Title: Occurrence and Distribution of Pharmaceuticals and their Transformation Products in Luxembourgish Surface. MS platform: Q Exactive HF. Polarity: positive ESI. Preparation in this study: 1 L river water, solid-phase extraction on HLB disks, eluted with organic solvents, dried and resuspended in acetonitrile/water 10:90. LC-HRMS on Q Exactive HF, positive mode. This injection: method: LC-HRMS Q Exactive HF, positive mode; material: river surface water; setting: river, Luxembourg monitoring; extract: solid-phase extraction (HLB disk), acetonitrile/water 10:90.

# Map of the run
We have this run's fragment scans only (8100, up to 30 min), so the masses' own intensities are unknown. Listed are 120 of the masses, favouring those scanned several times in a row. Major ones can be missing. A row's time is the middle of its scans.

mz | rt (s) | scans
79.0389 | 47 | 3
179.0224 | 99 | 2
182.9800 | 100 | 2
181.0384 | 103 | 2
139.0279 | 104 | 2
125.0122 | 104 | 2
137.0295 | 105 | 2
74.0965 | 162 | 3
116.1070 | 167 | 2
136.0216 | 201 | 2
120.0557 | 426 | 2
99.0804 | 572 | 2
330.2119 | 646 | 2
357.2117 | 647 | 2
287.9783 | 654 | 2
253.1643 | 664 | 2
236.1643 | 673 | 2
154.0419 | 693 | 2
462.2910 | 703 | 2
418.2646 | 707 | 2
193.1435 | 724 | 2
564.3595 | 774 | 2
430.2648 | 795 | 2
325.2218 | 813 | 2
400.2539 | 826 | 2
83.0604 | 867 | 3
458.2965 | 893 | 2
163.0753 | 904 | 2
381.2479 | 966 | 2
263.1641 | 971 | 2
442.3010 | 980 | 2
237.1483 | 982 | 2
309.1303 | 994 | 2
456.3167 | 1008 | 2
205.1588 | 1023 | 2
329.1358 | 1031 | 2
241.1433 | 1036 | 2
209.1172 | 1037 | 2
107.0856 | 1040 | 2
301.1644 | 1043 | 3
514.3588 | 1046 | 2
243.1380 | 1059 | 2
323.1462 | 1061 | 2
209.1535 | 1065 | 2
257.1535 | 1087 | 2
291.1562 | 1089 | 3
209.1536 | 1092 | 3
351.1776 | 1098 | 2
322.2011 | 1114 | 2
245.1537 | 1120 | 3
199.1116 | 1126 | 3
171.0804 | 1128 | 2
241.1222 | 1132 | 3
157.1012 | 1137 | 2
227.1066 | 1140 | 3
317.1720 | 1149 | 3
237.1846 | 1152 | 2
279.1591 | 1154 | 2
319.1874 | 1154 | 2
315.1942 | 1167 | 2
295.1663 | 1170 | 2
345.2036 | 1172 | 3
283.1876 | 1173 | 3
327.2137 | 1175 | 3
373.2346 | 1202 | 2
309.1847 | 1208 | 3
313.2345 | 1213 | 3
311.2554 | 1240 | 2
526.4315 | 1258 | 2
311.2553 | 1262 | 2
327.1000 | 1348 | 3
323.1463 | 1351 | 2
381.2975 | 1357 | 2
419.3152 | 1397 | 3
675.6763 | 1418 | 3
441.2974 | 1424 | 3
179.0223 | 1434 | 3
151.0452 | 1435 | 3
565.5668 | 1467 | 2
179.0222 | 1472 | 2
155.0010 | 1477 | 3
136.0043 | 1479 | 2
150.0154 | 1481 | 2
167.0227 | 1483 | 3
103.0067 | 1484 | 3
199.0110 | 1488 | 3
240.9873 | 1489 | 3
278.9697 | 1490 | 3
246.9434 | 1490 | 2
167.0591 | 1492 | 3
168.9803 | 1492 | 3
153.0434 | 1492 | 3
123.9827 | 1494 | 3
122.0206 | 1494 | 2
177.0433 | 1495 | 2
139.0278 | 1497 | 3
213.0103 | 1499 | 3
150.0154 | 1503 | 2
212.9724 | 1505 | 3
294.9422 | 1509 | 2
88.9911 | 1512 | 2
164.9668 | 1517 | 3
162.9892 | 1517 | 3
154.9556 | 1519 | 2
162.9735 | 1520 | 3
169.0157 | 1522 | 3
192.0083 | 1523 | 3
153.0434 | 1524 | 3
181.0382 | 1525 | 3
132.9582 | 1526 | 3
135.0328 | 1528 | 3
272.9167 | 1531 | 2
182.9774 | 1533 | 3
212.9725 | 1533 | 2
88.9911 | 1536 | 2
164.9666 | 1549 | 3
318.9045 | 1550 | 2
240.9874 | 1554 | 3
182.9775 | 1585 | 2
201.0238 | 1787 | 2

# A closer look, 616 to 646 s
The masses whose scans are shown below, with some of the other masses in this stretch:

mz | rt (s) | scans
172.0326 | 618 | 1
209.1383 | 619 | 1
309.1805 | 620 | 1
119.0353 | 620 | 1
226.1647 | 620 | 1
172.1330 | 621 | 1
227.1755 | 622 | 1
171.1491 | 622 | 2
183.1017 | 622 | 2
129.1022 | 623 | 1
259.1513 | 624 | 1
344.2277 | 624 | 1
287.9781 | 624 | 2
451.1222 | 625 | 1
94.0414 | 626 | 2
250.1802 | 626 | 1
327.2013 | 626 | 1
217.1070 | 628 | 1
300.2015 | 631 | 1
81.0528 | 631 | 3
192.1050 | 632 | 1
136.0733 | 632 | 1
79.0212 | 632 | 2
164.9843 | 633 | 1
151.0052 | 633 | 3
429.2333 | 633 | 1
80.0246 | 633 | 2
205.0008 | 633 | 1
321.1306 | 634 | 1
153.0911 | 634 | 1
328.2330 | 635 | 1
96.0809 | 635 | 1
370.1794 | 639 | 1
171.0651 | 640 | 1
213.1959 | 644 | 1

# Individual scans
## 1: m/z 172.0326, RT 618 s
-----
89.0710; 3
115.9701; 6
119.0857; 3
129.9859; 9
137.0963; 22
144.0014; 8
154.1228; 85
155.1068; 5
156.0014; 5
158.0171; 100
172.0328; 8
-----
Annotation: No confident match or formula.

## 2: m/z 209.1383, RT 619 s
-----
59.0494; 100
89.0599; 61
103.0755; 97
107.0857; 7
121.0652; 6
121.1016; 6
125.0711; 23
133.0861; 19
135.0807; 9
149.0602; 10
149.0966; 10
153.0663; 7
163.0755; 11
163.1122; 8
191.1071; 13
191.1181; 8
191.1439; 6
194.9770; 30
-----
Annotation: Ranked ion formulas (unconfirmed): C9H21O5+, score 0.66. If right, neutral C9H20O5, [M+H]+. Assuming C9H21O5+: assigned ions: 133.0861 C6H13O3+, 121.0652 C8H9O+, 107.0857 C8H11+, 103.0755 C5H11O2+, 89.0599 C4H9O2+, 59.0494 C3H7O+.

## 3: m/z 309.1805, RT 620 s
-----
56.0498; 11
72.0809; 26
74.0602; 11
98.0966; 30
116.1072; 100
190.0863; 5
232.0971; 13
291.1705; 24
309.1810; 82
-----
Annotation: [M+H]+ of Diacetolol (C16H24N2O4); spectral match. CC(=O)Nc1ccc(OCC(O)CNC(C)C)c(C(C)=O)c1.
Fragment ions:
- m/z 309.1810 C16H25N2O4+ (precursor)
- m/z 291.1705 C16H23N2O3+ loss of H2O
- m/z 232.0971 C13H14NO3+
- m/z 190.0863 C11H12NO2+
- m/z 116.1072 C6H14NO+ (*CC(O)CNC(C)C)
- m/z 98.0966 C6H12N+
- m/z 74.0602 C3H8NO+
- m/z 72.0809 C4H10N+ (*CNC(C)C)
- m/z 56.0498 C3H6N+

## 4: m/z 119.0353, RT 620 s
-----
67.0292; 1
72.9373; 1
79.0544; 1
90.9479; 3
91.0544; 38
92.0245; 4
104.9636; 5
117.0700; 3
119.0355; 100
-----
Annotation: Ion formula probably C5H3N4+. This spectrum alone may not be enough to confirm it.

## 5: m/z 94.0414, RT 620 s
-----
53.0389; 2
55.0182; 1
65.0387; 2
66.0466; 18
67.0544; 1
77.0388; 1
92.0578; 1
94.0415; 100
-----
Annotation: Neutral losses: CO to 66.0466. Low-mass fragments fit 77.0388 C6H5+, 65.0387 C5H5+, 53.0389 C4H5+.

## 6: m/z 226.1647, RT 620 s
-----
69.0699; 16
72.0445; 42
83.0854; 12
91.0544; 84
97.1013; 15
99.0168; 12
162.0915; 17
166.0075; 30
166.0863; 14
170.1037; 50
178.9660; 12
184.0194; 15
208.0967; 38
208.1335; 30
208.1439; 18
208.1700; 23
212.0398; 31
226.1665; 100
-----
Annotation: Ion formula probably C9H24NO5+. This scan alone may not settle the call.

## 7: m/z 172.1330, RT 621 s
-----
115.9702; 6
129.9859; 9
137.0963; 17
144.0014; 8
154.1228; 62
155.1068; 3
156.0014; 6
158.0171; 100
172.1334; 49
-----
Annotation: The ion is C9H18NO2+.

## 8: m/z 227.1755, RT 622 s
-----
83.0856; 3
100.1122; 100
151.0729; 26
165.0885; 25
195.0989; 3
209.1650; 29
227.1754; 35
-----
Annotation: Tentatively 1,8-diazacyclotetradecane-2,7-dione, O=C1CCCCC(=O)NCCCCCCN1 (C12H22N2O2, [M+H]+).
Fragment ions:
- m/z 227.1754 C12H23N2O2+ (precursor)
- m/z 209.1650 C12H21N2O+ loss of H2O
- m/z 100.1122 C6H14N+
Ranked candidates for C12H22N2O2 [M+H]+:
- 61% 1,8-diazacyclotetradecane-2,7-dione, O=C1CCCCC(=O)NCCCCCCN1
- 39% none of these

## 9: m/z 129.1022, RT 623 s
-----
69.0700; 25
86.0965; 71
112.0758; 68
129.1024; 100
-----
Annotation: The ion is C6H13N2O+.
Fragment ions:
- m/z 129.1024 C6H13N2O+ (precursor)
- m/z 112.0758 C6H10NO+ loss of NH3
- m/z 86.0965 C5H12N+ loss of HNCO
- m/z 69.0700 C5H9+ loss of CH4N2O

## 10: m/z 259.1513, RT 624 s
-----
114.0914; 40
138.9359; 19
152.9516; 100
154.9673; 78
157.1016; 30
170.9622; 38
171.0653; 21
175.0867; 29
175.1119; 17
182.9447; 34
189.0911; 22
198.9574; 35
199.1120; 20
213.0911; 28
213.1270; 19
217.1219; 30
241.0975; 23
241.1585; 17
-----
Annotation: Low-mass fragments fit 157.1016 C12H13+, 114.0914 C6H12NO+.

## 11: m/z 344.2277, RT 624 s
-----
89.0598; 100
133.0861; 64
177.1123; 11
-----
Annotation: heptaethylene glycol, OCCOCCOCCOCCOCCOCCOCCO or a close isomer (C14H30O8, [M+NH4]+). Likely class: Organooxygen compounds.
Fragment ions:
- m/z 177.1123 C8H17O4+
- m/z 133.0861 C6H13O3+
- m/z 89.0598 C4H9O2+
Ranked candidates for C14H30O8 [M+NH4]+:
- 48% heptaethylene glycol, OCCOCCOCCOCCOCCOCCOCCO
- 52% none of these

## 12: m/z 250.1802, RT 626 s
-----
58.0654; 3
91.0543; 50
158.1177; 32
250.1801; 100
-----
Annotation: C15H24NO2+; most likely C15H24NO2 as [M]+. No structure assigned. Likely class: Benzene and substituted derivatives.
Fragment ions:
- m/z 250.1801 C15H24NO2+ (precursor)
- m/z 158.1177 C8H16NO2+ loss of C7H8
- m/z 91.0543 C7H7+
- m/z 58.0654 C3H8N+
Ranked candidates for C15H24NO2 [M]+:
- 23% C[N+](C)(CCCCCC(=O)O)Cc1ccccc1 (in silico)
- 77% none of these

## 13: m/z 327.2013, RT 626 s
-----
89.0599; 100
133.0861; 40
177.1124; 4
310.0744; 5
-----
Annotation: Comes out with scan 11, and together they fit one molecule, C14H30O8, as [M+NH4]+ there and [M+H]+ here. heptaethylene glycol, OCCOCCOCCOCCOCCOCCOCCO or a close isomer (C14H30O8, [M+H]+).
Fragment ions:
- m/z 177.1124 C8H17O4+
- m/z 133.0861 C6H13O3+
- m/z 89.0599 C4H9O2+
Ranked candidates for C14H30O8 [M+H]+:
- 48% heptaethylene glycol, OCCOCCOCCOCCOCCOCCOCCO
- 52% none of these

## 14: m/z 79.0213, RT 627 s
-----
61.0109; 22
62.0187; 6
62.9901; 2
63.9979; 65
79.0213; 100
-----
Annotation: [M+H]+ of C2H6OS: Dimethyl sulfoxide, C[S+](C)[O-].
Fragment ions:
- m/z 79.0213 C2H7OS+ (precursor)
- m/z 61.0109 C2H5S+ loss of H2O
Ranked candidates for C2H6OS [M+H]+:
- 90% Dimethyl sulfoxide, C[S+](C)[O-]
- 10% none of these

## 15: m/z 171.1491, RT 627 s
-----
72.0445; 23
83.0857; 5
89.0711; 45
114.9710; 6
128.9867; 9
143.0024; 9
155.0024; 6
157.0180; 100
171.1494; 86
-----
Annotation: Ion formula probably C9H19N2O+.

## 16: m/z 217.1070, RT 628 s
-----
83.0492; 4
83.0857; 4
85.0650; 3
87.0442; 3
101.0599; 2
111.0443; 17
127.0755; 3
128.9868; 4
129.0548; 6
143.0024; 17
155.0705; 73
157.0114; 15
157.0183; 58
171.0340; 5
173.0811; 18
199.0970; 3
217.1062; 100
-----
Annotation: C10H17O5+; most likely C10H16O5 as [M+H]+. No structure assigned. This scan alone may not settle the call.
Fragment ions:
- m/z 217.1062 C10H17O5+ (precursor)
- m/z 173.0811 C8H13O4+ loss of C2H4O
- m/z 155.0705 C8H11O3+ loss of C2H6O2
- m/z 129.0548 C6H9O3+ loss of C4H8O2
- m/z 127.0755 C7H11O2+ loss of C3H6O3
- m/z 111.0443 C6H7O2+
- m/z 87.0442 C4H7O2+
- m/z 83.0857 C6H11+
- m/z 83.0492 C5H7O+
Ranked candidates:
- 17% Lactone G (AA-DEG), O=C1CCCCC(=O)OCCOCCO1 as [M+H]+
- 5% bis(2-hydroxyethyl) hexanedioate, O=C(CCCCC(=O)OCCO)OCCO as [M+H-H2O]+
- 78% none of these

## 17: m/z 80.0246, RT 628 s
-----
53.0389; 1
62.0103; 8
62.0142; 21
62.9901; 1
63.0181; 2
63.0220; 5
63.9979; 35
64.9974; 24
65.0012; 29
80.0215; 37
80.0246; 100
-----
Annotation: The ion is C2H7OS+. What was isolated is the M+1 isotope of that ion.

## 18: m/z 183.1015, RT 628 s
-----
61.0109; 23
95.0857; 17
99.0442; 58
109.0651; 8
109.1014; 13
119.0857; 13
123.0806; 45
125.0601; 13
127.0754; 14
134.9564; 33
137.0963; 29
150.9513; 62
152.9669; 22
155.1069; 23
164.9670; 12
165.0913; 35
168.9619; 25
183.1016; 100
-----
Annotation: C10H15O3+; most likely C10H14O3 as [M+H]+. No structure assigned.
Fragment ions:
- m/z 183.1016 C10H15O3+ (precursor)
- m/z 165.0913 C10H13O2+ loss of H2O
- m/z 155.1069 C9H15O2+ loss of CO
- m/z 137.0963 C9H13O+ loss of CH2O2
- m/z 127.0754 C7H11O2+ loss of C3H4O
- m/z 125.0601 C7H9O2+ loss of C3H6O
- m/z 123.0806 C8H11O+ loss of C2H4O2
- m/z 119.0857 C9H11+ loss of CH2O2 + H2O
- m/z 109.1014 C8H13+ loss of C2H2O3
- m/z 109.0651 C7H9O+ loss of C3H6O2
- m/z 99.0442 C5H7O2+ loss of C5H8O
- m/z 95.0857 C7H11+ loss of C3H4O3

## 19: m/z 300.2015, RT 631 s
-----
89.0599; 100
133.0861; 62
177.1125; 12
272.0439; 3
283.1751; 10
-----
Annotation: [M+NH4]+ of C12H26O7, probably Hexaethylene glycol, OCCOCCOCCOCCOCCOCCO. Likely class: Organooxygen compounds.
Fragment ions:
- m/z 283.1751 C12H27O7+ loss of NH3
- m/z 133.0861 C6H13O3+ (*CCOCCOCCO)
- m/z 89.0599 C4H9O2+ (*CCOCCO)
Ranked candidates for C12H26O7 [M+NH4]+:
- 80% Hexaethylene glycol, OCCOCCOCCOCCOCCOCCO
- 20% none of these

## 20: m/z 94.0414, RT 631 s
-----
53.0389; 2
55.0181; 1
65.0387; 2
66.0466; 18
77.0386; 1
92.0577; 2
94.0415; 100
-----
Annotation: Neutral losses: CO to 66.0466. Low-mass fragments fit 65.0387 C5H5+, 53.0389 C4H5+.

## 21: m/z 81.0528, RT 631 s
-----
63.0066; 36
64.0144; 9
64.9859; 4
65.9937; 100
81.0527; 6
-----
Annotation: Ion formula probably C5H6N+. What was isolated is the M+1 isotope of that ion.

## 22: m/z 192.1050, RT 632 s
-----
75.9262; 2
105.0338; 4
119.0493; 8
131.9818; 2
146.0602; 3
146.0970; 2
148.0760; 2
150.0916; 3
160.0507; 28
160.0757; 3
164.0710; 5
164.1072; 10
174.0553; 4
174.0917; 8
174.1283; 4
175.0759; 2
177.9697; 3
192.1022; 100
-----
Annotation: No annotation.

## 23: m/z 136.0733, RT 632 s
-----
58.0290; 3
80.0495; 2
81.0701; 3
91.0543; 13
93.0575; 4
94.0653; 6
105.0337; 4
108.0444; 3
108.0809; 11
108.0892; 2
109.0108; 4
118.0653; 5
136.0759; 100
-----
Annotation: The ion is C8H10NO+.
Fragment ions:
- m/z 136.0759 C8H10NO+ (precursor)
- m/z 118.0653 C8H8N+ loss of H2O
- m/z 108.0809 C7H10N+ loss of CO
- m/z 108.0444 C6H6NO+ loss of C2H4
- m/z 105.0337 C7H5O+ loss of CH5N
- m/z 94.0653 C6H8N+ loss of C2H2O
- m/z 91.0543 C7H7+ loss of CH3NO
- m/z 81.0701 C6H9+ loss of C2HNO
- m/z 80.0495 C5H6N+ loss of C3H4O
- m/z 58.0290 C2H4NO+ loss of C6H6

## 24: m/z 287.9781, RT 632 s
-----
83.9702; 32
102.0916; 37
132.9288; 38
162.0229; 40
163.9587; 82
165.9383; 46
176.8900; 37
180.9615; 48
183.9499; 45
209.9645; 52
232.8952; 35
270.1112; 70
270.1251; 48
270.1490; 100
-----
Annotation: Likely inorganic or metal-containing ion.

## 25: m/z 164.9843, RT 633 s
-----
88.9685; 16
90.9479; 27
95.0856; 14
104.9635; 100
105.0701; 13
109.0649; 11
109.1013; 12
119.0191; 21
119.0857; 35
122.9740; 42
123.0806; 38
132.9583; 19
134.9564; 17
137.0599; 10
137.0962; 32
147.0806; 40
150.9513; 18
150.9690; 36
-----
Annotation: Reads as iron adduct ion (FeC3H9O4+). This scan alone may not settle the call.

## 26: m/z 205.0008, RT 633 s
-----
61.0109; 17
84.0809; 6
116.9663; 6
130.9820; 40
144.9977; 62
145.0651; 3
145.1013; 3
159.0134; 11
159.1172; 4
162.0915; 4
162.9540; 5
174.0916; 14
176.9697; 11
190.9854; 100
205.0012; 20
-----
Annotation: Neutral losses: C2H4 to 176.9697.

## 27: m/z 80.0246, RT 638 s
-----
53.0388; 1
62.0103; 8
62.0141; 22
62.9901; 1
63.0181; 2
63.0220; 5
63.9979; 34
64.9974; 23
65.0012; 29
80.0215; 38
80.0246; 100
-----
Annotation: The ion is C2H7OS+. What was isolated is the M+1 isotope of that ion.

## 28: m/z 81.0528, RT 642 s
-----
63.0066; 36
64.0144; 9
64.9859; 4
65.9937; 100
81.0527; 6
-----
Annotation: Ion formula probably C5H6N+. What was isolated is the M+1 isotope of that ion.

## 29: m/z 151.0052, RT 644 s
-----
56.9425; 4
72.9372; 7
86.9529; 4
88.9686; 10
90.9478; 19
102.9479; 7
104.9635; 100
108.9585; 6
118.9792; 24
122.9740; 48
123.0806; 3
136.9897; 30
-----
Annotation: Likely inorganic or metal-containing ion.

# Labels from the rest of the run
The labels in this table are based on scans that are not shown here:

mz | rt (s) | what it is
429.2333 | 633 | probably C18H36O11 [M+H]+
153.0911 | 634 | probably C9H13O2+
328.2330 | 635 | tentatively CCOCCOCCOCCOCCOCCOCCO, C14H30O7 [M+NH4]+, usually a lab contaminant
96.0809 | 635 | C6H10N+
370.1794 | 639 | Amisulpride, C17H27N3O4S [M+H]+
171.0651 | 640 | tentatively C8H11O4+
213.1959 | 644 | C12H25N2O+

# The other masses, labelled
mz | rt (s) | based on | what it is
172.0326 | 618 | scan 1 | unknown
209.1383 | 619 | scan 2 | unknown
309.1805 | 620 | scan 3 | putatively Diacetolol, C16H24N2O4 [M+H]+
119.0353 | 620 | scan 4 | tentatively C5H3N4+
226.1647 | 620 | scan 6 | tentatively C9H24NO5+, in a PEG-type series, so probably a contaminant
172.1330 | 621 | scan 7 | probably C9H18NO2+
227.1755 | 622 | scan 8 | tentatively 1,8-diazacyclotetradecane-2,7-dione, C12H22N2O2 [M+H]+, usually a lab contaminant
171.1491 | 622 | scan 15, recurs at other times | tentatively C9H19N2O+ (perhaps background, or a peak's tail)
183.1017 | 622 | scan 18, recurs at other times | probably C10H14O3 [M+H]+ (perhaps background, or a peak's tail)
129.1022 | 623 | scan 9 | C6H13N2O+
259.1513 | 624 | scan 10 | unknown
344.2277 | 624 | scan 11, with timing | probably [M+NH4]+ of the molecule that gives 327.2013 (heptaethylene glycol or an isomer), usually a lab contaminant
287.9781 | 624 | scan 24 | probably an inorganic or metal-containing ion
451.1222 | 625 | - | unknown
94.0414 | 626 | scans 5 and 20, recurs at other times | unknown (perhaps background, or a peak's tail)
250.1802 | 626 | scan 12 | probably C15H24NO2 [M]+
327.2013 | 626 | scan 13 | heptaethylene glycol or an isomer, C14H30O8 [M+H]+, usually a lab contaminant
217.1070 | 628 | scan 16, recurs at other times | probably C10H16O5 [M+H]+ (perhaps background, or a peak's tail)
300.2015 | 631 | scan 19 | likely Hexaethylene glycol, C12H26O7 [M+NH4]+, usually a lab contaminant
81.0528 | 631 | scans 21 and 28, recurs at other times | perhaps an isotope peak of C5H6N+ (perhaps background, or a peak's tail)
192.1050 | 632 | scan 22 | unknown
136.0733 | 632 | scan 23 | C8H10NO+
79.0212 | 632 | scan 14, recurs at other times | Dimethyl sulfoxide, C2H6OS [M+H]+, usually a lab contaminant (perhaps background, or a peak's tail)
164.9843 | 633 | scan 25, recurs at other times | probably an iron adduct ion (perhaps background, or a peak's tail)
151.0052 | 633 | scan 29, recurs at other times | probably an inorganic or metal-containing ion (perhaps background, or a peak's tail)
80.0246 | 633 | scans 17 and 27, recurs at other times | perhaps an isotope peak of C2H7OS+ (perhaps background, or a peak's tail)
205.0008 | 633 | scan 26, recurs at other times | unknown (perhaps background, or a peak's tail)
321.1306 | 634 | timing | probably [M+K]+ of the molecule that gives 300.2015 (likely Hexaethylene glycol), usually a lab contaminant

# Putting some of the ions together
- At 626 s, 2 masses probably come from one molecule, heptaethylene glycol or an isomer (C14H30O8), usually a lab contaminant: 327.2013 [M+H]+ and 344.2277 [M+NH4]+.
- At 631 s, 2 masses probably come from one molecule, likely Hexaethylene glycol (C12H26O7), usually a lab contaminant: 300.2015 [M+NH4]+ and 321.1306 [M+K]+.